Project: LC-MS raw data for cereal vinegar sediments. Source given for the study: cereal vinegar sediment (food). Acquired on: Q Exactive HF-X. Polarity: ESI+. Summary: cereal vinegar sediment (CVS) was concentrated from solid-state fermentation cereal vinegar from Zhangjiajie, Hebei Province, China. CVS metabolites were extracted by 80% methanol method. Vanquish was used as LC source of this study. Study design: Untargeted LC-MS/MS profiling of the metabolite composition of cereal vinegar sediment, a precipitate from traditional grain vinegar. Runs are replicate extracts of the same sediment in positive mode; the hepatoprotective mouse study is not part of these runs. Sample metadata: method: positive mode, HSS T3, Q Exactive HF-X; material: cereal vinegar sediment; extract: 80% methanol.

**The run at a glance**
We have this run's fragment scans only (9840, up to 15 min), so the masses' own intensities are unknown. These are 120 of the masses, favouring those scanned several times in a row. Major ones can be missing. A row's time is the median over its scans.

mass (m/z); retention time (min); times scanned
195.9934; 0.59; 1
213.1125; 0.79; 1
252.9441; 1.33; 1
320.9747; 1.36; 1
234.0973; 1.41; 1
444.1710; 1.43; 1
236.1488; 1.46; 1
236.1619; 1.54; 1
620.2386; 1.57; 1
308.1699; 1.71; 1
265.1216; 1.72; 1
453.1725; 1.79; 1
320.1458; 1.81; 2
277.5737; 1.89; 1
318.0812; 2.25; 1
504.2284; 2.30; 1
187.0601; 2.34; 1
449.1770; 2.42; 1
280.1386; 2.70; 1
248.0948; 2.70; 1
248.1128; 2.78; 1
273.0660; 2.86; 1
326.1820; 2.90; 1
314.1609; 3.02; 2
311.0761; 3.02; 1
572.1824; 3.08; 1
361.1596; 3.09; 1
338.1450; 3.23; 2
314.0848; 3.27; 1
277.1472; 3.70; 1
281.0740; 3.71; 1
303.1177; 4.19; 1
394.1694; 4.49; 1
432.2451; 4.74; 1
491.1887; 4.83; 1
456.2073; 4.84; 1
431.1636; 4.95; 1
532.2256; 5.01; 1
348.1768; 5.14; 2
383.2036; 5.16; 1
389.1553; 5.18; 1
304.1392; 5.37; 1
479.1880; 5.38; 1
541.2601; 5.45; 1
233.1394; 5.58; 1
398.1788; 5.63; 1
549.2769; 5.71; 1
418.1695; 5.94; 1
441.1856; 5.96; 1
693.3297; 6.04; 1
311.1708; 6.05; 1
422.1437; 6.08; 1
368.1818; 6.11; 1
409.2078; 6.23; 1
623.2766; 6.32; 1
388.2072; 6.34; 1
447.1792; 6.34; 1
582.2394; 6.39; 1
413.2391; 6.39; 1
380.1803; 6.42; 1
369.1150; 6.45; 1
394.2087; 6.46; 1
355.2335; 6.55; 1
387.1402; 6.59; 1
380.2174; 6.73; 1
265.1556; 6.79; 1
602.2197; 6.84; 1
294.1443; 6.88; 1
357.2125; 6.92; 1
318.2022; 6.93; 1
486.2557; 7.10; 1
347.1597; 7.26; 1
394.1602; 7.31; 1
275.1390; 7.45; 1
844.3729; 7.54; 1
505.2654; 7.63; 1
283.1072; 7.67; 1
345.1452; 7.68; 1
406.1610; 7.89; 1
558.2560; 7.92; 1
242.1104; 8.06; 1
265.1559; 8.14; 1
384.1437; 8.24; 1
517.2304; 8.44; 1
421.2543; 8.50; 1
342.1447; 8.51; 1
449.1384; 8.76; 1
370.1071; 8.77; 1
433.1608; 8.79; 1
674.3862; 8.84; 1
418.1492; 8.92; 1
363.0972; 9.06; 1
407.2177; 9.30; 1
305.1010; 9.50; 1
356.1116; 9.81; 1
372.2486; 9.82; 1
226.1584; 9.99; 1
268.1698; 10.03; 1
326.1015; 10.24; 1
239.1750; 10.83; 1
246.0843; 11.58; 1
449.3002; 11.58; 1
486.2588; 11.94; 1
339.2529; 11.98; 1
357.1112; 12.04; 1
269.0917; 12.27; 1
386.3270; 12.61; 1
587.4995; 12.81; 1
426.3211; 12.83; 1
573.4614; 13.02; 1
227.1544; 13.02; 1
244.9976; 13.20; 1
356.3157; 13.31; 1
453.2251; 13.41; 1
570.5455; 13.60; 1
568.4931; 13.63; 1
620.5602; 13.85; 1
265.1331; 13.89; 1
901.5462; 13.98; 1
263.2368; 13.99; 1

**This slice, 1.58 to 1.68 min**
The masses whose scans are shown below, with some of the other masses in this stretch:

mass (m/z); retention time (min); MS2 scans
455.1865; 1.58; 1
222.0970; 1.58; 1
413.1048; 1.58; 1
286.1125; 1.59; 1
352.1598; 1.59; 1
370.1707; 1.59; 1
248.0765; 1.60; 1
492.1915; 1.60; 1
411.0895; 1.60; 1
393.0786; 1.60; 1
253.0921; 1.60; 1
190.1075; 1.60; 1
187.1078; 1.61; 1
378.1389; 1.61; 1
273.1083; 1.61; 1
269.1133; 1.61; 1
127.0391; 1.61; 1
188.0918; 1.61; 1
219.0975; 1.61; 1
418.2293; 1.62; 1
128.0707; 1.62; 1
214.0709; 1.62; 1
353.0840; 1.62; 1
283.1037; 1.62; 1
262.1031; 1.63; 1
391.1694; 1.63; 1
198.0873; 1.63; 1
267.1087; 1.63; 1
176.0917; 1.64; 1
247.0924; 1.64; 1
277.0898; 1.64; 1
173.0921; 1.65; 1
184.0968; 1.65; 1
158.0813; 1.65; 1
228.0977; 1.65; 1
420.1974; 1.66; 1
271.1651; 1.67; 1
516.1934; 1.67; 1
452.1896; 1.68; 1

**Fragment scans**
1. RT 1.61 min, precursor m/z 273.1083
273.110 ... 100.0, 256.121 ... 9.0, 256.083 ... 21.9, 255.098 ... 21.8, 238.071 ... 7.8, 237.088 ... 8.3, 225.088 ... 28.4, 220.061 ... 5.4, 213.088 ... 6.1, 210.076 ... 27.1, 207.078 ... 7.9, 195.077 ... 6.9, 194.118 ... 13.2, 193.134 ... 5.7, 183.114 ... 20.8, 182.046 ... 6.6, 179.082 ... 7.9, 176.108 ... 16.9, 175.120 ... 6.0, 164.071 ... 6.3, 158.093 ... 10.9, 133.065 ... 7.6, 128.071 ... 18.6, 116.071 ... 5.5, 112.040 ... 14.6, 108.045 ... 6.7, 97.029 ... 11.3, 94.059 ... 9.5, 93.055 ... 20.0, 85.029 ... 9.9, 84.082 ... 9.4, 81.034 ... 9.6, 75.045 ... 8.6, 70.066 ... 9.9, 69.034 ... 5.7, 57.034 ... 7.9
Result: Likely formula C11H16N2O6 ([M+H]+, ion C11H17N2O6+). Estimated probability 0.71.
Chance of each structure for C11H18N2O7 [M+H-H2O]+: Chrysopine, NC(=O)CCC1NCC2(OCC(O)C(O)C2O)OC1=O: 15% | something else: 85%
Peaks: 273.110 = C11H17N2O6+ (precursor) | 256.083 = C11H14NO6+ loss of NH3 | 255.098 = C11H15N2O5+ loss of H2O | 237.088 = C11H13N2O4+ loss of 2 H2O | 225.088 = C10H13N2O4+ loss of CH4O2 | 220.061 = C11H10NO4+ loss of 2 H2O + NH3 | 213.088 = C9H13N2O4+ loss of C2H4O2 | 210.076 = C10H12NO4+ loss of CH5NO2 | 207.078 = C10H11N2O3+ | 195.077 = C9H11N2O3+ loss of C2H6O3 | 183.114 = C9H15N2O2+ loss of C2H2O4 | 182.046 = C8H8NO4+ loss of C3H9NO2 | 179.082 = C9H11N2O2+ loss of C2H6O4 | 164.071 = C9H10NO2+ | 133.065 = C9H9O+ | 128.071 = C6H10NO2+ | 116.071 = C5H10NO2+ | 112.040 = C5H6NO2+ | 108.045 = C6H6NO+ | 97.029 = C5H5O2+ | 93.055 = C3H9O3+ | 85.029 = C4H5O2+ | 84.082 = C5H10N+ | 81.034 = C5H5O+ | 75.045 = C3H7O2+ | 70.066 = C4H8N+ | 69.034 = C4H5O+ | 57.034 = C3H5O+

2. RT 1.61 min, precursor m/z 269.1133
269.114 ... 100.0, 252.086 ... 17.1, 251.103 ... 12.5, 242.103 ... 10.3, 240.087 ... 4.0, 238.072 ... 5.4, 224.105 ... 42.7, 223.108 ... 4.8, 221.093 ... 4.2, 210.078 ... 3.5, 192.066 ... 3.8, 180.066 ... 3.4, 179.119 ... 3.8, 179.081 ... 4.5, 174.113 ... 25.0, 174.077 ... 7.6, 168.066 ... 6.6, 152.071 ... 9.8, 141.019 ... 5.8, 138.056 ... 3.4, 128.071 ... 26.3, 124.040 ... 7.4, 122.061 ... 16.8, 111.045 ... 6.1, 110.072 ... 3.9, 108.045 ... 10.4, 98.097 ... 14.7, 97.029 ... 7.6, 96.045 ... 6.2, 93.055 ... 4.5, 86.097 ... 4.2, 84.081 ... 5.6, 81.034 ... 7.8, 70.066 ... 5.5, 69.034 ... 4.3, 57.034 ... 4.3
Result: Ion formula probably C12H17N2O5+. Estimated probability 0.83.
Peaks: 269.114 = C12H17N2O5+ (precursor) | 251.103 = C12H15N2O4+ loss of H2O | 242.103 = C11H16NO5+ loss of HCN | 240.087 = C11H14NO5+ loss of CH3N | 238.072 = C11H12NO5+ loss of CH5N | 223.108 = C11H15N2O3+ loss of CH2O2 | 221.093 = C11H13N2O3+ loss of CH4O2 | 210.078 = C10H12NO4+ loss of C2H5NO | 192.066 = C10H10NO3+ loss of C2H7NO2 | 180.066 = C9H10NO3+ loss of C3H7NO2 | 179.119 = C10H15N2O+ loss of C2H2O4 | 174.077 = C7H12NO4+ loss of C5H5NO | 168.066 = C8H10NO3+ | 152.071 = C8H10NO2+ | 141.019 = C6H5O4+ | 138.056 = C7H8NO2+ | 128.071 = C6H10NO2+ | 124.040 = C6H6NO2+ | 122.061 = C7H8NO+ | 111.045 = C6H7O2+ | 108.045 = C6H6NO+ | 98.097 = C6H12N+ | 97.029 = C5H5O2+ | 96.045 = C5H6NO+ | 93.055 = C3H9O3+ | 86.097 = C5H12N+ | 84.081 = C5H10N+ | 81.034 = C5H5O+ | 70.066 = C4H8N+ | 69.034 = C4H5O+ | 57.034 = C3H5O+

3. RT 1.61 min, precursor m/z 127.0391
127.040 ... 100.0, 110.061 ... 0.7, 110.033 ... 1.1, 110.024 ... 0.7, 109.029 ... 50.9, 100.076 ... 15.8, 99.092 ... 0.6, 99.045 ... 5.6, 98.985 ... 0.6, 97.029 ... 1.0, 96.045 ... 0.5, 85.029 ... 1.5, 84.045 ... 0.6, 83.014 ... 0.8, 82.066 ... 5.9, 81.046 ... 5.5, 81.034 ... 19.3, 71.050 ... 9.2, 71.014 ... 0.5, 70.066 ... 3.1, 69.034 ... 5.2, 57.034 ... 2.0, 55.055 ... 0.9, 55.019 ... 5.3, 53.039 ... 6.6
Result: Composition C6H7O3+; not identified further. Estimated probability 1.00.
Peaks: 127.040 = C6H7O3+ (precursor) | 109.029 = C6H5O2+ loss of H2O | 99.045 = C5H7O2+ loss of CO | 81.034 = C5H5O+ loss of CH2O2 | 71.050 = C4H7O+ loss of C2O2 | 69.034 = C4H5O+ loss of C2H2O2 | 55.019 = C3H3O+ loss of C3H4O2 | 53.039 = C4H5+ loss of C2H2O3

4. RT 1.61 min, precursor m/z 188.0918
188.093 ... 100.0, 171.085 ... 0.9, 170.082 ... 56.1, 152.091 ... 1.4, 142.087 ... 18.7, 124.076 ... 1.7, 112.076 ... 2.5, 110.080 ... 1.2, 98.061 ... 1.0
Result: Composition C8H14NO4+; not identified further. Estimated probability 1.00.
Peaks: 188.093 = C8H14NO4+ (precursor) | 170.082 = C8H12NO3+ loss of H2O | 142.087 = C7H12NO2+ loss of CH2O2 | 112.076 = C6H10NO+ loss of C2H4O3

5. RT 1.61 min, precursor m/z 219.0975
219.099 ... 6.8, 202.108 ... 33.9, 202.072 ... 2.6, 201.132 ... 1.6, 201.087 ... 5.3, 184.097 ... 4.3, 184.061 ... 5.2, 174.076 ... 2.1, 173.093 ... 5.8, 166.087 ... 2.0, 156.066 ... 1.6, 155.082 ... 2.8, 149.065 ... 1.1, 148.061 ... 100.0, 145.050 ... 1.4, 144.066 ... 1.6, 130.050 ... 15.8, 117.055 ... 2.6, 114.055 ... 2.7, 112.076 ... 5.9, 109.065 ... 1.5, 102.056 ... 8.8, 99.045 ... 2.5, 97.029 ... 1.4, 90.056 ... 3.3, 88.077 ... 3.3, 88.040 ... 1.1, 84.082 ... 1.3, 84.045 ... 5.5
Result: Likely formula C8H14N2O5 ([M+H]+, ion C8H15N2O5+). Estimated probability 1.00.
Chance of each structure for C8H14N2O5 [M+H]+: Alanine glutamate, CC(N)C(=O)NC(CCC(=O)O)C(=O)O: 11% | something else: 89%
Peaks: 219.099 = C8H15N2O5+ (precursor) | 201.087 = C8H13N2O4+ loss of H2O | 184.061 = C8H10NO4+ loss of H2O + NH3 | 173.093 = C7H13N2O3+ loss of CH2O2 | 148.061 = C5H10NO4+ loss of C3H5NO | 130.050 = C5H8NO3+ loss of C3H7NO2 | 112.076 = C6H10NO+ | 102.056 = C4H8NO2+ | 84.045 = C4H6NO+

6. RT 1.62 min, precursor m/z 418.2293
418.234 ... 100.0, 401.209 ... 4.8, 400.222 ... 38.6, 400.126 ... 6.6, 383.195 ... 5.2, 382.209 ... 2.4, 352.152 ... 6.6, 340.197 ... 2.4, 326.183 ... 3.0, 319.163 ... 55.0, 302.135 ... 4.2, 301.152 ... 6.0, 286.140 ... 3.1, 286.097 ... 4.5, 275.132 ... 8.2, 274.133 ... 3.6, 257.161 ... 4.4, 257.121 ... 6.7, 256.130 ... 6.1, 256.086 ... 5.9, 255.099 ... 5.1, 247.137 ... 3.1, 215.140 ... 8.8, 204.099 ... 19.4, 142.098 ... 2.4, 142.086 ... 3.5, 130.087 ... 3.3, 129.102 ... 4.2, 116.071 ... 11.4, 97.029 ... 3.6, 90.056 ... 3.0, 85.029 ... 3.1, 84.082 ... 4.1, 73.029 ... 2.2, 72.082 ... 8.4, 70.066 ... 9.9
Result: Ion formula probably C17H32N5O7+. Estimated probability 0.53.
Peaks: 418.234 = C17H32N5O7+ (precursor) | 400.222 = C17H30N5O6+ loss of H2O | 383.195 = C17H27N4O6+ loss of H2O + NH3 | 382.209 = C17H28N5O5+ loss of 2 H2O | 326.183 = C14H24N5O4+ loss of C3H8O3 | 319.163 = C12H23N4O6+ loss of C5H9NO | 302.135 = C12H20N3O6+ | 301.152 = C12H21N4O5+ | 256.130 = C11H18N3O4+ | 256.086 = C14H12N2O3+• | 255.099 = C11H15N2O5+ | 215.140 = C10H19N2O3+ | 204.099 = C7H14N3O4+ | 142.098 = C6H12N3O+ | 142.086 = C7H12NO2+ | 130.087 = C6H12NO2+ | 129.102 = C6H13N2O+ | 116.071 = C5H10NO2+ | 97.029 = C5H5O2+ | 90.056 = C3H8NO2+ | 85.029 = C4H5O2+ | 84.082 = C5H10N+ | 72.082 = C4H10N+ | 70.066 = C4H8N+

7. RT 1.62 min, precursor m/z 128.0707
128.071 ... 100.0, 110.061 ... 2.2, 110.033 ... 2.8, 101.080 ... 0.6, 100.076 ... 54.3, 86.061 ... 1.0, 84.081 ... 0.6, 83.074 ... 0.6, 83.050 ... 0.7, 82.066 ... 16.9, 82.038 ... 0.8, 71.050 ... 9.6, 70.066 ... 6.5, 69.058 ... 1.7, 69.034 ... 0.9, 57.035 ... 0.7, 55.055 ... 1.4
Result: Composition C6H10NO2+; not identified further. Estimated probability 0.99.
Peaks: 128.071 = C6H10NO2+ (precursor) | 110.061 = C6H8NO+ loss of H2O | 100.076 = C5H10NO+ loss of CO | 82.066 = C5H8N+ loss of CH2O2 | 71.050 = C4H7O+ loss of C2H3NO | 70.066 = C4H8N+ loss of C2H2O2

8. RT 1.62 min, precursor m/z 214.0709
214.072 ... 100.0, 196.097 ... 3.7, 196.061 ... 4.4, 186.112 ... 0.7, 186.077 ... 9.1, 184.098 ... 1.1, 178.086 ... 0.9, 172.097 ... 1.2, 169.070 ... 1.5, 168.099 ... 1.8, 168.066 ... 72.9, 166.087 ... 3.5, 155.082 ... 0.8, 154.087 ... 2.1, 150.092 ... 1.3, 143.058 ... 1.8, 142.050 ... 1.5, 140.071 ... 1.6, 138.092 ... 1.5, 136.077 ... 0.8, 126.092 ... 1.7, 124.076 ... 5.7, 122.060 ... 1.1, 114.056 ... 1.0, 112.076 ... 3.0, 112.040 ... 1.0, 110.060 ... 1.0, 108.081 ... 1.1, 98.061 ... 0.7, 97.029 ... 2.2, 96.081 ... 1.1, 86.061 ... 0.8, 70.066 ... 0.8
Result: Composition C9H12NO5+; not identified further. Estimated probability 1.00.
Peaks: 214.072 = C9H12NO5+ (precursor) | 196.061 = C9H10NO4+ loss of H2O | 186.077 = C8H12NO4+ loss of CO | 168.066 = C8H10NO3+ loss of CH2O2 | 124.076 = C7H10NO+ loss of C2H2O4 | 112.076 = C6H10NO+

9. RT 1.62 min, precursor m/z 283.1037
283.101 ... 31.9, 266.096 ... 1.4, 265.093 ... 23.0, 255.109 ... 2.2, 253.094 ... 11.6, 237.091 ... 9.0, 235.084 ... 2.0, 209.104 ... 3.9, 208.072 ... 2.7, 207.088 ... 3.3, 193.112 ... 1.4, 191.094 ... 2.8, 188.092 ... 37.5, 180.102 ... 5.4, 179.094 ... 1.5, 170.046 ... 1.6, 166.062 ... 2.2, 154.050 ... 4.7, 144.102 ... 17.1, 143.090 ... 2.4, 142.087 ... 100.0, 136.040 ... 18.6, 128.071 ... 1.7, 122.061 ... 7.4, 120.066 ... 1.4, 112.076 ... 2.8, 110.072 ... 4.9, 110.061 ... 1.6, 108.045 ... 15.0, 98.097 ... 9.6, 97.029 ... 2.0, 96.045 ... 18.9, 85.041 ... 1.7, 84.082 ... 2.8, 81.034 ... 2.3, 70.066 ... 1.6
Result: Composition C11H15N4O5+; not identified further. Estimated probability 0.99.
Peaks: 253.094 = C10H13N4O4+ loss of CH2O | 188.092 = C8H14NO4+ loss of C3HN3O | 180.102 = C10H14NO2+ | 154.050 = C7H8NO3+ | 142.087 = C7H12NO2+ | 136.040 = C7H6NO2+ | 122.061 = C7H8NO+ | 110.072 = C5H8N3+ | 108.045 = C6H6NO+ | 98.097 = C6H12N+ | 96.045 = C5H6NO+

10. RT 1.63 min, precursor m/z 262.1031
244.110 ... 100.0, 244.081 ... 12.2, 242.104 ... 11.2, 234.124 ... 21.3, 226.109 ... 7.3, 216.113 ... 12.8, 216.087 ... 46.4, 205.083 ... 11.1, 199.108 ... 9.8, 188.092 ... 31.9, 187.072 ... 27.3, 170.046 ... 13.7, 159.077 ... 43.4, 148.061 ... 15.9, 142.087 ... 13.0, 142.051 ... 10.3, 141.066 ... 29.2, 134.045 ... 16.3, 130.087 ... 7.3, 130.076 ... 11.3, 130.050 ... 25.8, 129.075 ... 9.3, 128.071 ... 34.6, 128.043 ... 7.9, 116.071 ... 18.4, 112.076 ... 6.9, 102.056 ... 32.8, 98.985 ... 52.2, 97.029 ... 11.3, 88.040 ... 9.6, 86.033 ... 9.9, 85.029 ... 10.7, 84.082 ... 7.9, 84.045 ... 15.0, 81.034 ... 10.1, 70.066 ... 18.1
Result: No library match. Formula: undetermined. Mass differences fit C2H5NO2 to 187.072. Low-mass fragments fit 170.046 C7H8NO4+, 159.077 C6H11N2O3+, 148.061 C5H10NO4+, 142.051 C6H8NO3+, 141.066 C6H9N2O2+, 130.087 C6H12NO2+, 130.050 C5H8NO3+, 128.071 C6H10NO2+, 116.071 C5H10NO2+, 102.056 C4H8NO2+, 97.029 C5H5O2+, 88.040 C3H6NO2+, 85.029 C4H5O2+, 84.082 C5H10N+, 84.045 C4H6NO+, 81.034 C5H5O+, 70.066 C4H8N+.

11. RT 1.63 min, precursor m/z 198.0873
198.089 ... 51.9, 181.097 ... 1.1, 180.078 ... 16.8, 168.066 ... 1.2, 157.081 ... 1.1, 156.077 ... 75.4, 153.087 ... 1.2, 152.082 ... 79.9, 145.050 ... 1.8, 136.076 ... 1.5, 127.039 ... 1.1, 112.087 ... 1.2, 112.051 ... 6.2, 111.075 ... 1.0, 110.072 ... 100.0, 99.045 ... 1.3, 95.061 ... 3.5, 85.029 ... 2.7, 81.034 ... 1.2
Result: [M+H]+ of N-Acetylhistidine (C8H11N3O3); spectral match. CC(=O)NC(Cc1cnc[nH]1)C(=O)O. Belongs to Organic acids and derivatives / Carboxylic acids and derivatives.
Peaks: 198.089 = C8H12N3O3+ (precursor) | 180.078 = C8H10N3O2+ loss of H2O | 156.077 = C6H10N3O2+ loss of C2H2O | 152.082 = C7H10N3O+ loss of CH2O2 | 112.087 = C5H10N3+ loss of C3H2O3 | 110.072 = C5H8N3+ histidine immonium | 95.061 = C5H7N2+

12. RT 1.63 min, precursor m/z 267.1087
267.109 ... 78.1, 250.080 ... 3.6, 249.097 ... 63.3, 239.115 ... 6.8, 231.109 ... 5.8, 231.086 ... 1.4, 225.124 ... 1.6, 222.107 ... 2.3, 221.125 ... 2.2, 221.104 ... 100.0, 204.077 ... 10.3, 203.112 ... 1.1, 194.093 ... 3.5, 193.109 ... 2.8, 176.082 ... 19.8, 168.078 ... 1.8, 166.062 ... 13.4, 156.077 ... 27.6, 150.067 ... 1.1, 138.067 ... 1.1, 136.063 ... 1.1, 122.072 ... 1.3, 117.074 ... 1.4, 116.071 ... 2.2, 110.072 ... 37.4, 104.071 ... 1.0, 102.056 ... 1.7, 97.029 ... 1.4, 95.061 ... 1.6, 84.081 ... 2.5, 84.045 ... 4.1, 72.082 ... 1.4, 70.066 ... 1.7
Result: Composition C11H15N4O4+; not identified further. Estimated probability 1.00. Class: Carboxylic acids and derivatives.
Chance of each structure: O=C1CCC(C(=O)NC(Cc2cnc[nH]2)C(=O)O)N1 as [M+H]+: 6% | Glutamylhistidine, NC(CCC(=O)O)C(=O)NC(Cc1c[nH]cn1)C(=O)O as [M+H-H2O]+: 6% | something else: 88%
Peaks: 267.109 = C11H15N4O4+ (precursor) | 239.115 = C10H15N4O3+ loss of CO | 221.104 = C10H13N4O2+ loss of CH2O2 | 204.077 = C10H10N3O2+ loss of CH5NO2 | 176.082 = C9H10N3O+ loss of C2H5NO3 | 166.062 = C7H8N3O2+ | 156.077 = C6H10N3O2+ | 110.072 = C5H8N3+ | 84.045 = C4H6NO+

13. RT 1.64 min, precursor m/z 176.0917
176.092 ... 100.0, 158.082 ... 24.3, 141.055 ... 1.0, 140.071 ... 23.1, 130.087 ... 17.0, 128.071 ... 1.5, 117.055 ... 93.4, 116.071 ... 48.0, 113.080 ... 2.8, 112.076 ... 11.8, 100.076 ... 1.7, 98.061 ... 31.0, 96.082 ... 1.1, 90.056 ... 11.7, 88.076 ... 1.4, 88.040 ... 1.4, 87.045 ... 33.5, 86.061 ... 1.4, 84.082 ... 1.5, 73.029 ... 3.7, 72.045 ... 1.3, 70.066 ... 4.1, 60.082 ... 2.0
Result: Composition C7H14NO4+; not identified further. Estimated probability 1.00. Class: Carboxylic acids and derivatives.
Peaks: 176.092 = C7H14NO4+ (precursor) | 158.082 = C7H12NO3+ loss of H2O | 140.071 = C7H10NO2+ loss of 2 H2O | 130.087 = C6H12NO2+ loss of CH2O2 | 117.055 = C5H9O3+ loss of C2H5NO | 116.071 = C5H10NO2+ loss of C2H4O2 | 112.076 = C6H10NO+ loss of CH2O2 + H2O | 98.061 = C5H8NO+ loss of C2H6O3 | 90.056 = C3H8NO2+ loss of C4H6O2 | 87.045 = C4H7O2+ loss of C3H7NO2 | 70.066 = C4H8N+

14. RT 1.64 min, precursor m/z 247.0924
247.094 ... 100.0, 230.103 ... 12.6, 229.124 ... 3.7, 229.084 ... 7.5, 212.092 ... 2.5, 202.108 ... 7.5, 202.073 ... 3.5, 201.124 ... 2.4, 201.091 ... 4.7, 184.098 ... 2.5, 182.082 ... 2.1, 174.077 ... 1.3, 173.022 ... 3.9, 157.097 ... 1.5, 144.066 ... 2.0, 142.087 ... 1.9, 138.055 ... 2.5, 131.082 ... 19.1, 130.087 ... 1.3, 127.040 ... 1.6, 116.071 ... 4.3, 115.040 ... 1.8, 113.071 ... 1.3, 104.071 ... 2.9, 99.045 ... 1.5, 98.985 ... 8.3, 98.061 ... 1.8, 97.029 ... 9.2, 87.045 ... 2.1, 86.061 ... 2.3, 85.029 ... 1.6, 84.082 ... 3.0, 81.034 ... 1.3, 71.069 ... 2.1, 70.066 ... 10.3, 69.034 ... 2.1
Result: Ion formula probably C9H15N2O6+. Estimated probability 0.58.
Peaks: 247.094 = C9H15N2O6+ (precursor) | 202.073 = C8H12NO5+ loss of CH3NO | 174.077 = C7H12NO4+ loss of C2H3NO2 | 144.066 = C6H10NO3+ | 142.087 = C7H12NO2+ | 138.055 = C7H8NO2+ | 131.082 = C5H11N2O2+ | 130.087 = C6H12NO2+ | 127.040 = C6H7O3+ | 116.071 = C5H10NO2+ | 115.040 = C5H7O3+ | 113.071 = C5H9N2O+ | 104.071 = C4H10NO2+ | 99.045 = C5H7O2+ | 98.061 = C5H8NO+ | 97.029 = C5H5O2+ | 87.045 = C4H7O2+ | 86.061 = C4H8NO+ | 85.029 = C4H5O2+ | 84.082 = C5H10N+ | 81.034 = C5H5O+ | 70.066 = C4H8N+ | 69.034 = C4H5O+

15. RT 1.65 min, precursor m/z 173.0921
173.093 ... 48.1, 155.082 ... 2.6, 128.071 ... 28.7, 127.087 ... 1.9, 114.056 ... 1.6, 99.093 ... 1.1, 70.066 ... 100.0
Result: Composition C7H13N2O3+; not identified further. Estimated probability 1.00. Class: Carboxylic acids and derivatives.
Peaks: 173.093 = C7H13N2O3+ (precursor) | 128.071 = C6H10NO2+ loss of CH3NO | 70.066 = C4H8N+

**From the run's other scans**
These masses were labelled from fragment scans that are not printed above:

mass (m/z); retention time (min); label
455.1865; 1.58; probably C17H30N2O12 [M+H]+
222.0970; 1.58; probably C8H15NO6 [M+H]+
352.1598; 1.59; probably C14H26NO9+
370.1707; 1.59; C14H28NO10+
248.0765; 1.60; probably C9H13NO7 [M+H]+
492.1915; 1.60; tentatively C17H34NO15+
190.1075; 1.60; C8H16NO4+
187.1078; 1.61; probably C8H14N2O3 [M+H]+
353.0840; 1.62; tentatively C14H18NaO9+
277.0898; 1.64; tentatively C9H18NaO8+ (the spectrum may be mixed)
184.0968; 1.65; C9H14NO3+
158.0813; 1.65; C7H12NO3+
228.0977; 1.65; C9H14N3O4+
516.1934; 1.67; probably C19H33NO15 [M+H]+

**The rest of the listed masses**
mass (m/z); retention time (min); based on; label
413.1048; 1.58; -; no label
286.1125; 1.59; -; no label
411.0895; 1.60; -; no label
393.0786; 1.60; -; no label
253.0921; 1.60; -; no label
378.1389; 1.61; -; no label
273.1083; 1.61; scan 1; probably C11H16N2O6 [M+H]+
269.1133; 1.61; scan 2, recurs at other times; tentatively C12H17N2O5+ (perhaps background, or a peak's tail)
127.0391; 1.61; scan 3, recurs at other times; C6H7O3+ (perhaps background, or a peak's tail)
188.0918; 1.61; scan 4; C8H14NO4+
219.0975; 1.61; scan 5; probably C8H14N2O5 [M+H]+
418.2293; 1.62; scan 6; tentatively C17H32N5O7+
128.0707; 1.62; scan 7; C6H10NO2+
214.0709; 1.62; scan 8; C9H12NO5+
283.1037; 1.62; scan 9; C11H15N4O5+
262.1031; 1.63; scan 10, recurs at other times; no label (perhaps background, or a peak's tail)
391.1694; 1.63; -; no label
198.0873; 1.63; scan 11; putatively N-Acetylhistidine, C8H11N3O3 [M+H]+
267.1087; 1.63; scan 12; C11H15N4O4+
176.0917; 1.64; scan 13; C7H14NO4+
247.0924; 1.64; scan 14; tentatively C9H15N2O6+
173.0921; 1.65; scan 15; C7H13N2O3+
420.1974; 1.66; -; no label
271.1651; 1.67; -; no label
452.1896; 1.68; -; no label